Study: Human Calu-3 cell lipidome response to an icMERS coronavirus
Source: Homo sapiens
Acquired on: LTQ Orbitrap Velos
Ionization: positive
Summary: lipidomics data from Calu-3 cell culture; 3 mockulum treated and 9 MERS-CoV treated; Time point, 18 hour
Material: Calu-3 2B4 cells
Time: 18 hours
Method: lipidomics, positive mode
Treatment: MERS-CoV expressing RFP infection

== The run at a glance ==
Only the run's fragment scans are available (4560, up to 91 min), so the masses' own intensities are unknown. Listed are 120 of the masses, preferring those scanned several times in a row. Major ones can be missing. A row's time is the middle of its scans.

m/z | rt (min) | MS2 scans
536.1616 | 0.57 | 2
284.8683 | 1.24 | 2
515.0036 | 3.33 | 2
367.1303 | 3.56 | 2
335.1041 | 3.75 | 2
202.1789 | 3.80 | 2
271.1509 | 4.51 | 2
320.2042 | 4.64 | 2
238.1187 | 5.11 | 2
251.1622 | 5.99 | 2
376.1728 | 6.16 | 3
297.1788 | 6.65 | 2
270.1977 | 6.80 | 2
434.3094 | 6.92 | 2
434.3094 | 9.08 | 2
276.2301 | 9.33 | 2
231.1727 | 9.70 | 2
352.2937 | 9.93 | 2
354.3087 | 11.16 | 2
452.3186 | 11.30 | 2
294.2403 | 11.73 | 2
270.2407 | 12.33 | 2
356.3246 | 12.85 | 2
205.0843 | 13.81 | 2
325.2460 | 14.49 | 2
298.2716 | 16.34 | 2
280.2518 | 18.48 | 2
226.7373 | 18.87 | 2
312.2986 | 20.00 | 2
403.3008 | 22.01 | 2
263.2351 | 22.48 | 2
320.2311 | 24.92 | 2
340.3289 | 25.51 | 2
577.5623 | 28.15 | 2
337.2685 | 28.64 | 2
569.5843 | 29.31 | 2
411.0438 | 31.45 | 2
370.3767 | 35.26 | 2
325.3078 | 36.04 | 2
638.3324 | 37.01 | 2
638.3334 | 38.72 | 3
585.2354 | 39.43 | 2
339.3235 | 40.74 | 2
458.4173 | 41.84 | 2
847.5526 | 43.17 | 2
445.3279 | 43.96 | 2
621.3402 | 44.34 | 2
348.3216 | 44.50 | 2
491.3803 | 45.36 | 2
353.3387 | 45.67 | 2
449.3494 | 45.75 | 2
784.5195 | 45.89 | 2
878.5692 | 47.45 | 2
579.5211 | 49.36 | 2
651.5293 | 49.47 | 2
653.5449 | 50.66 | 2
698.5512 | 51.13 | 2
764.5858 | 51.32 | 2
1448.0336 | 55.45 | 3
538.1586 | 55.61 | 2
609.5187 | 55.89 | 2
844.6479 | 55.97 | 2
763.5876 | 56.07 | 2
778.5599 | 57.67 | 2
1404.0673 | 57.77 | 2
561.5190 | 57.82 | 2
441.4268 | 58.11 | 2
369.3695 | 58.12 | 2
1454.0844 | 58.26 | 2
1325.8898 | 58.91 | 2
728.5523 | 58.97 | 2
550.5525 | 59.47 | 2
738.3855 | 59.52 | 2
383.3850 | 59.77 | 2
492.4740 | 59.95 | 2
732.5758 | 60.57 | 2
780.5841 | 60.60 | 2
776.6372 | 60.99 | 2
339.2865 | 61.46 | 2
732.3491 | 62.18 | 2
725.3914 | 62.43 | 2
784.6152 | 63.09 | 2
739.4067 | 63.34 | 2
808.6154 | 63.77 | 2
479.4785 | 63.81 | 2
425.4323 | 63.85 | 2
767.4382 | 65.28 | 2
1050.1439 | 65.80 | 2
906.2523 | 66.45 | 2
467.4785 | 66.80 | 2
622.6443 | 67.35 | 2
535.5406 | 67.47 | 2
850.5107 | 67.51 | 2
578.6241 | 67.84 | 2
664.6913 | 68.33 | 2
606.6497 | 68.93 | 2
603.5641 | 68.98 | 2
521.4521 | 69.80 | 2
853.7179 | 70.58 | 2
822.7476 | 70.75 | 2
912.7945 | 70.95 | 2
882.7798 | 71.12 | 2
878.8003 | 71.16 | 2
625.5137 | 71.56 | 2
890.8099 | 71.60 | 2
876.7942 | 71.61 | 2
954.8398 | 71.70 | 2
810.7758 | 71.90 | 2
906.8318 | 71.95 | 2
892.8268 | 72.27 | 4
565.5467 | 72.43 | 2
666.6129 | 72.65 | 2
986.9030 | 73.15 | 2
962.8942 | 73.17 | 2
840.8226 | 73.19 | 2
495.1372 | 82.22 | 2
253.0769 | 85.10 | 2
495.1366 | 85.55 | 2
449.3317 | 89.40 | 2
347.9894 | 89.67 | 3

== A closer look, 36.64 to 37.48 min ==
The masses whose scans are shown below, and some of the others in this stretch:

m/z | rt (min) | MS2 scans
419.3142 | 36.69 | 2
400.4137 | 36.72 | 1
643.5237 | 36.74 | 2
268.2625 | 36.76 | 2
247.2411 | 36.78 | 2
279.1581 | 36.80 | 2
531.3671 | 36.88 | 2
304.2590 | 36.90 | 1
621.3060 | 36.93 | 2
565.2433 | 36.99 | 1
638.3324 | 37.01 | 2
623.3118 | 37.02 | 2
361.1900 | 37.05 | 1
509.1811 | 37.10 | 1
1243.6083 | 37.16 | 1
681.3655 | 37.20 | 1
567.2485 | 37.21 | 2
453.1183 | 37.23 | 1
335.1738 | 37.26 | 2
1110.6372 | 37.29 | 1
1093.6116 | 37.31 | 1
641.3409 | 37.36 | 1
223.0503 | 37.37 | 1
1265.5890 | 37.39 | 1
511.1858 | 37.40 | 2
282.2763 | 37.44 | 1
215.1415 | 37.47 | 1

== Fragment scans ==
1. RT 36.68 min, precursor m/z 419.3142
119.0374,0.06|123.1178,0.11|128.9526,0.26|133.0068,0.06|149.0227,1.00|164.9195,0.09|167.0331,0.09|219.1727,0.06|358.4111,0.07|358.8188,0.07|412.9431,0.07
Tentative composition C26H43O4+. This scan alone may not settle the call.
Assigned peaks: 219.1727 = C15H23O+; 167.0331 = C8H7O4+; 149.0227 = C8H5O3+
Ranked candidates for C26H42O4 [M+H]+: 13% Diisononyl phthalate, CC(C)CCCCCCOC(=O)c1ccccc1C(=O)OCCCCCCC(C)C; 3% Octyl decyl phthalate, CCCCCCCCCCOC(=O)c1ccccc1C(=O)OCCCCCCCC; 3% Dinonyl phthalate, CCCCCCCCCOC(=O)c1ccccc1C(=O)OCCCCCCCCC; 81% none of these

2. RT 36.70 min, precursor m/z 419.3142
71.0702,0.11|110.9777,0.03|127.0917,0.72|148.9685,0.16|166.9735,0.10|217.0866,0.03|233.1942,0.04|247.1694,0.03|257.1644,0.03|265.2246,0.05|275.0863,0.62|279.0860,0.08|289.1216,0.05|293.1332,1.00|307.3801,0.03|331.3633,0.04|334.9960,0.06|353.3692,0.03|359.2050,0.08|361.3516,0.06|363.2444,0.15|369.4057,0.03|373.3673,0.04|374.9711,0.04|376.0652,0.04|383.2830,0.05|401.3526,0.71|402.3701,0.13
Tentative composition C26H43O4+. This scan alone may not settle the call. Much of the strong signal is not assigned to this ion.

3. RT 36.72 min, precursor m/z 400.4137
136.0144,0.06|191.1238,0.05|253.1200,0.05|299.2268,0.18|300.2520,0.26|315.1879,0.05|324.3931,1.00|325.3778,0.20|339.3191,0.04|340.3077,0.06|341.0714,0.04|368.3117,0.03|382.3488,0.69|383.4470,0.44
Tentative composition C25H54NO2+. This scan alone may not settle the call.

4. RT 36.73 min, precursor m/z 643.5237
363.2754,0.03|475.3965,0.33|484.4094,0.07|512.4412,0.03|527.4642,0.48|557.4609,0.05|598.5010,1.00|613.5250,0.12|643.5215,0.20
Reads as inorganic or metal-containing ion. This scan alone may not settle the call.

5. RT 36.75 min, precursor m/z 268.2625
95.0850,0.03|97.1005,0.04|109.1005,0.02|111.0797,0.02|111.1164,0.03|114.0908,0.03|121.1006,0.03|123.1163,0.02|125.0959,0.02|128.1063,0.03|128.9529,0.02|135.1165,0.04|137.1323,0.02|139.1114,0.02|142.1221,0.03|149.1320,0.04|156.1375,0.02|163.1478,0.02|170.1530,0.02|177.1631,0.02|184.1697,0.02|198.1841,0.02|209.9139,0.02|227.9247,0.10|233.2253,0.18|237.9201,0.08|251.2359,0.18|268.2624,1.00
Probably FA 17:1 amide, C17H33NO, as [M+H]+.
Assigned peaks: 268.2624 = C17H34NO+ precursor; 251.2359 = C17H31O+ (NH3 lost); 233.2253 = C17H29+ (H2O + NH3 lost); 198.1841 = C12H24NO+ (C5H10 lost); 184.1697 = C11H22NO+ (C6H12 lost); 170.1530 = C10H20NO+ (C7H14 lost); 156.1375 = C9H18NO+; 142.1221 = C8H16NO+; 139.1114 = C9H15O+; 137.1323 = C10H17+; 135.1165 = C10H15+; 128.1063 = C7H14NO+; 125.0959 = C8H13O+; 123.1163 = C9H15+; 121.1006 = C9H13+; 114.0908 = C6H12NO+; 111.1164 = C8H15+; 111.0797 = C7H11O+; 109.1005 = C8H13+; 97.1005 = C7H13+; 95.0850 = C7H11+

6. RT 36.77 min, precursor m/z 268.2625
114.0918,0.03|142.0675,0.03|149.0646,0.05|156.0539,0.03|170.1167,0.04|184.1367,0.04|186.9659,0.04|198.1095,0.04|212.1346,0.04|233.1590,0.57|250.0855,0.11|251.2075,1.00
Composition C17H34NO+; not identified further. This scan alone may not settle the call. Much of the strong signal is not assigned to this ion.

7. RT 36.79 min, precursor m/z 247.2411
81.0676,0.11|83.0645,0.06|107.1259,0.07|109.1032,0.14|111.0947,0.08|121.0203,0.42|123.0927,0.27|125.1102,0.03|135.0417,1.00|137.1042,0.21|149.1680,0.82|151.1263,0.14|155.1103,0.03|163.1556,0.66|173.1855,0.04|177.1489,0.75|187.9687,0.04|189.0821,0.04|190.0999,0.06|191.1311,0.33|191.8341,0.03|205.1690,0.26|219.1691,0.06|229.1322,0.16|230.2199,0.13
Composition C18H31+; not identified further. This scan alone may not settle the call. Much of the strong signal is not assigned to this ion.

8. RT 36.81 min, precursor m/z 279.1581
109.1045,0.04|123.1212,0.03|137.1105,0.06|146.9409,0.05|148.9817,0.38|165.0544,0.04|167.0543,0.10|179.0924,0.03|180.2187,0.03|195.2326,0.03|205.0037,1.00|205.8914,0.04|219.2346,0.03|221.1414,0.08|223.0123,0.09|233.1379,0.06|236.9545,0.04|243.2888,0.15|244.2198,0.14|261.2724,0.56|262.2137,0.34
Composition C16H23O4+; not identified further. This scan alone may not settle the call. Much of the strong signal is not assigned to this ion.

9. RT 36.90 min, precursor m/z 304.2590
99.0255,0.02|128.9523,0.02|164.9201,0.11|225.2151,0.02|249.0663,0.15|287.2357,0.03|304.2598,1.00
Composition C18H35NNaO+; not identified further. This ion alone may not settle the call.

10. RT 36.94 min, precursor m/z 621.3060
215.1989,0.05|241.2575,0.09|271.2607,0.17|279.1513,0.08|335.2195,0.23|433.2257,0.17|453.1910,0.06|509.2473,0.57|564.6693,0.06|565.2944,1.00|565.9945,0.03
Composition C33H51O7P2+; not identified further. This scan alone may not settle the call.

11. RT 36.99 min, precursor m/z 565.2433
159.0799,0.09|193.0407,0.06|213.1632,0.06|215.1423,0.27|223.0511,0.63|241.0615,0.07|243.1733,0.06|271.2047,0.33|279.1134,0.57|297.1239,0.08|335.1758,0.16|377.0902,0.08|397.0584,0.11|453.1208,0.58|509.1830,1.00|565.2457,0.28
Tentative composition C29H43O7P2+.
Assigned peaks: 565.2457 = C29H43O7P2+ precursor; 509.1830 = C25H35O7P2+ (C4H8 lost); 453.1208 = C21H27O7P2+; 397.0584 = C17H19O7P2+; 377.0902 = C15H23O7P2+; 335.1758 = C19H28O3P+; 297.1239 = C15H22O4P+; 279.1134 = C15H20O3P+; 271.2047 = C19H27O+; 243.1733 = C17H23O+; 241.0615 = C11H14O4P+; 223.0511 = C11H12O3P+; 215.1423 = C15H19O+; 213.1632 = C16H21+; 159.0799 = C11H11O+

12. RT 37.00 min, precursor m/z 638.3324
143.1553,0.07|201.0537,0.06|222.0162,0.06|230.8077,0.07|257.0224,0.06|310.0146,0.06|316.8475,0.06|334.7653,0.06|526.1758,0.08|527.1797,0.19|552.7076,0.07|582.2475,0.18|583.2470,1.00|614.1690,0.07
Tentative composition C33H54NO7P2+. This ion alone may not settle the call. Much of the strong signal is not assigned to this ion.

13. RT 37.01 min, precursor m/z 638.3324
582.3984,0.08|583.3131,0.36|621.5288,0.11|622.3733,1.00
Tentative composition C33H54NO7P2+. This ion alone may not settle the call. Much of the strong signal is not assigned to this ion.

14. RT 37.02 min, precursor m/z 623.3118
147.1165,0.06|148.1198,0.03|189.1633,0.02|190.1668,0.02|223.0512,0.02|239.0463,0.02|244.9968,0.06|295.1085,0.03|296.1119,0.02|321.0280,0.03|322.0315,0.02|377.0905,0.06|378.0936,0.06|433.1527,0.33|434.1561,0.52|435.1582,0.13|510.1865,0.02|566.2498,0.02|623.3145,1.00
Tentative composition C33H51O7P2+. What was isolated is the M+2 isotope of that ion.

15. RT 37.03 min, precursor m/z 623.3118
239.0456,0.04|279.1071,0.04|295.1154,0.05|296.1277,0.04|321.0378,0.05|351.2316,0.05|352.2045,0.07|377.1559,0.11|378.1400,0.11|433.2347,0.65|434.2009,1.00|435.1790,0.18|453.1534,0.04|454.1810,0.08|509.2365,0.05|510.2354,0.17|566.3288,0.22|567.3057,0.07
Tentative composition C33H51O7P2+. What was isolated is the M+2 isotope of that ion.

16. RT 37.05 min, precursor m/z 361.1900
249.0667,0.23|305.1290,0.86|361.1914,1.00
Tentative composition C21H30O3P+.
Assigned peaks: 361.1914 = C21H30O3P+ precursor; 305.1290 = C17H22O3P+ (C4H8 lost); 249.0667 = C13H14O3P+
Ranked candidates for C21H29O3P [M+H]+: 19% CC(C)(C)c1ccc(OP(C)(=O)Oc2ccc(C(C)(C)C)cc2)cc1; 3% CC(C)(C)c1ccccc1OP(C)(=O)Oc1ccccc1C(C)(C)C (in silico); 78% none of these

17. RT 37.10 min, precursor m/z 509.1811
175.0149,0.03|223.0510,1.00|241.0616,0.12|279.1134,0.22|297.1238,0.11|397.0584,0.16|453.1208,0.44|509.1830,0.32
Reads as metal adduct ion.

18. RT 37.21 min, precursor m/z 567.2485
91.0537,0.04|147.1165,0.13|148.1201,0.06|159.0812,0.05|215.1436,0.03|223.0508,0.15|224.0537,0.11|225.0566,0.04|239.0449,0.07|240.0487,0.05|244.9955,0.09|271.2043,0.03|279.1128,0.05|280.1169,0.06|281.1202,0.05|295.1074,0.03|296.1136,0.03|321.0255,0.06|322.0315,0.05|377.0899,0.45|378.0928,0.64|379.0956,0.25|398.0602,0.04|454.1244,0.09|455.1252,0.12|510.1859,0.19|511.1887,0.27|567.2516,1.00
Precursor loses C4H8 to 511.1887. Small ions: 147.1165 C11H15+, 91.0537 C7H7+.

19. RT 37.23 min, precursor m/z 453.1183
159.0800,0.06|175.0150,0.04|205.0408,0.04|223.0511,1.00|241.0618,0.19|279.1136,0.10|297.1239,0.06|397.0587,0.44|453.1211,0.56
Candidate ion formulas, none certain: C21H27O7P2+ 0.16. Precursor loses C4H8 to 397.0587.

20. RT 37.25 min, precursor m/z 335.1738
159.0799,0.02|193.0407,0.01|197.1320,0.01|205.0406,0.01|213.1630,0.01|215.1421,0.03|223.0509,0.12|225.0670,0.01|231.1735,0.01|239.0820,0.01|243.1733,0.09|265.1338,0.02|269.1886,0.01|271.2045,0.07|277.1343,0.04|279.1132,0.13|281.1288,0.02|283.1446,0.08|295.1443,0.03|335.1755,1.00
Candidate ion formulas, none certain: C20H28ClO2+ 0.31. Precursor loses C4H8 to 279.1132.

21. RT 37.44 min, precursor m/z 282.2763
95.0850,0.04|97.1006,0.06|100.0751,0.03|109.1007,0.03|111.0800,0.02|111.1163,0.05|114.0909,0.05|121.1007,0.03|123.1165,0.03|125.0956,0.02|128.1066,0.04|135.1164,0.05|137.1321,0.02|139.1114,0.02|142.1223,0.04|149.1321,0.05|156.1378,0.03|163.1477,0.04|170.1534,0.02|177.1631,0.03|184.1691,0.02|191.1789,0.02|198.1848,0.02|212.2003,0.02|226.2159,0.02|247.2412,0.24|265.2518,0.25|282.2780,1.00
A weak lead: FA 18:1 amide, C18H35NO, [M+H]+.
Assigned peaks: 282.2780 = C18H36NO+ precursor; 265.2518 = C18H33O+ (NH3 lost); 247.2412 = C18H31+ (H2O + NH3 lost); 226.2159 = C14H28NO+ (C4H8 lost); 212.2003 = C13H26NO+ (C5H10 lost); 198.1848 = C12H24NO+ (C6H12 lost); 184.1691 = C11H22NO+ (C7H14 lost); 170.1534 = C10H20NO+; 156.1378 = C9H18NO+; 149.1321 = C11H17+; 142.1223 = C8H16NO+; 139.1114 = C9H15O+; 137.1321 = C10H17+; 135.1164 = C10H15+; 128.1066 = C7H14NO+; 125.0956 = C8H13O+; 123.1165 = C9H15+; 121.1007 = C9H13+; 114.0909 = C6H12NO+; 111.1163 = C8H15+; 111.0800 = C7H11O+; 109.1007 = C8H13+; 100.0751 = C5H10NO+; 97.1006 = C7H13+; 95.0850 = C7H11+

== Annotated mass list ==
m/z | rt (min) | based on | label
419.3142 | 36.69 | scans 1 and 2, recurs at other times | tentatively C26H43O4+ (perhaps background, or a peak's tail)
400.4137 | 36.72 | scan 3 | tentatively C25H54NO2+
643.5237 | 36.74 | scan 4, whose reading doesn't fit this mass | unknown
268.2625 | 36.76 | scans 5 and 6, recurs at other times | likely FA 17:1 amide, C17H33NO [M+H]+, usually a lab contaminant (perhaps background, or a peak's tail)
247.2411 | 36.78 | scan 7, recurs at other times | probably C18H31+ (the spectrum may be mixed) (perhaps background, or a peak's tail)
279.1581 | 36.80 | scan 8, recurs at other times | probably C16H23O4+ (the spectrum may be mixed) (perhaps background, or a peak's tail)
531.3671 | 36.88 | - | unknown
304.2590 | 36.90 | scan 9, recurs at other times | probably C18H35NNaO+ (perhaps background, or a peak's tail)
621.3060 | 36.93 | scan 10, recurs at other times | probably C33H51O7P2+ (perhaps background, or a peak's tail)
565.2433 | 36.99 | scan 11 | tentatively C29H43O7P2+
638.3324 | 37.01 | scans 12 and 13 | tentatively C33H54NO7P2+ (the spectrum may be mixed)
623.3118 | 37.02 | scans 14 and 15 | perhaps an isotope peak of C33H51O7P2+
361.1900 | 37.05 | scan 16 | tentatively C21H30O3P+
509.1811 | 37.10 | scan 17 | probably a metal adduct ion
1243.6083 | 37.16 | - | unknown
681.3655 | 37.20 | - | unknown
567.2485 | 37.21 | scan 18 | unknown
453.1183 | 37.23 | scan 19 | unknown
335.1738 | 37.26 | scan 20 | unknown
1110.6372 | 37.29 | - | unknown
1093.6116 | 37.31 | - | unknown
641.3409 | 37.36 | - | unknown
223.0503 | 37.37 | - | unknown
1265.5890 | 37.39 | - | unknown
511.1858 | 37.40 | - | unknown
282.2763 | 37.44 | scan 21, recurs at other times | tentatively FA 18:1 amide, C18H35NO [M+H]+, usually a lab contaminant (perhaps background, or a peak's tail)
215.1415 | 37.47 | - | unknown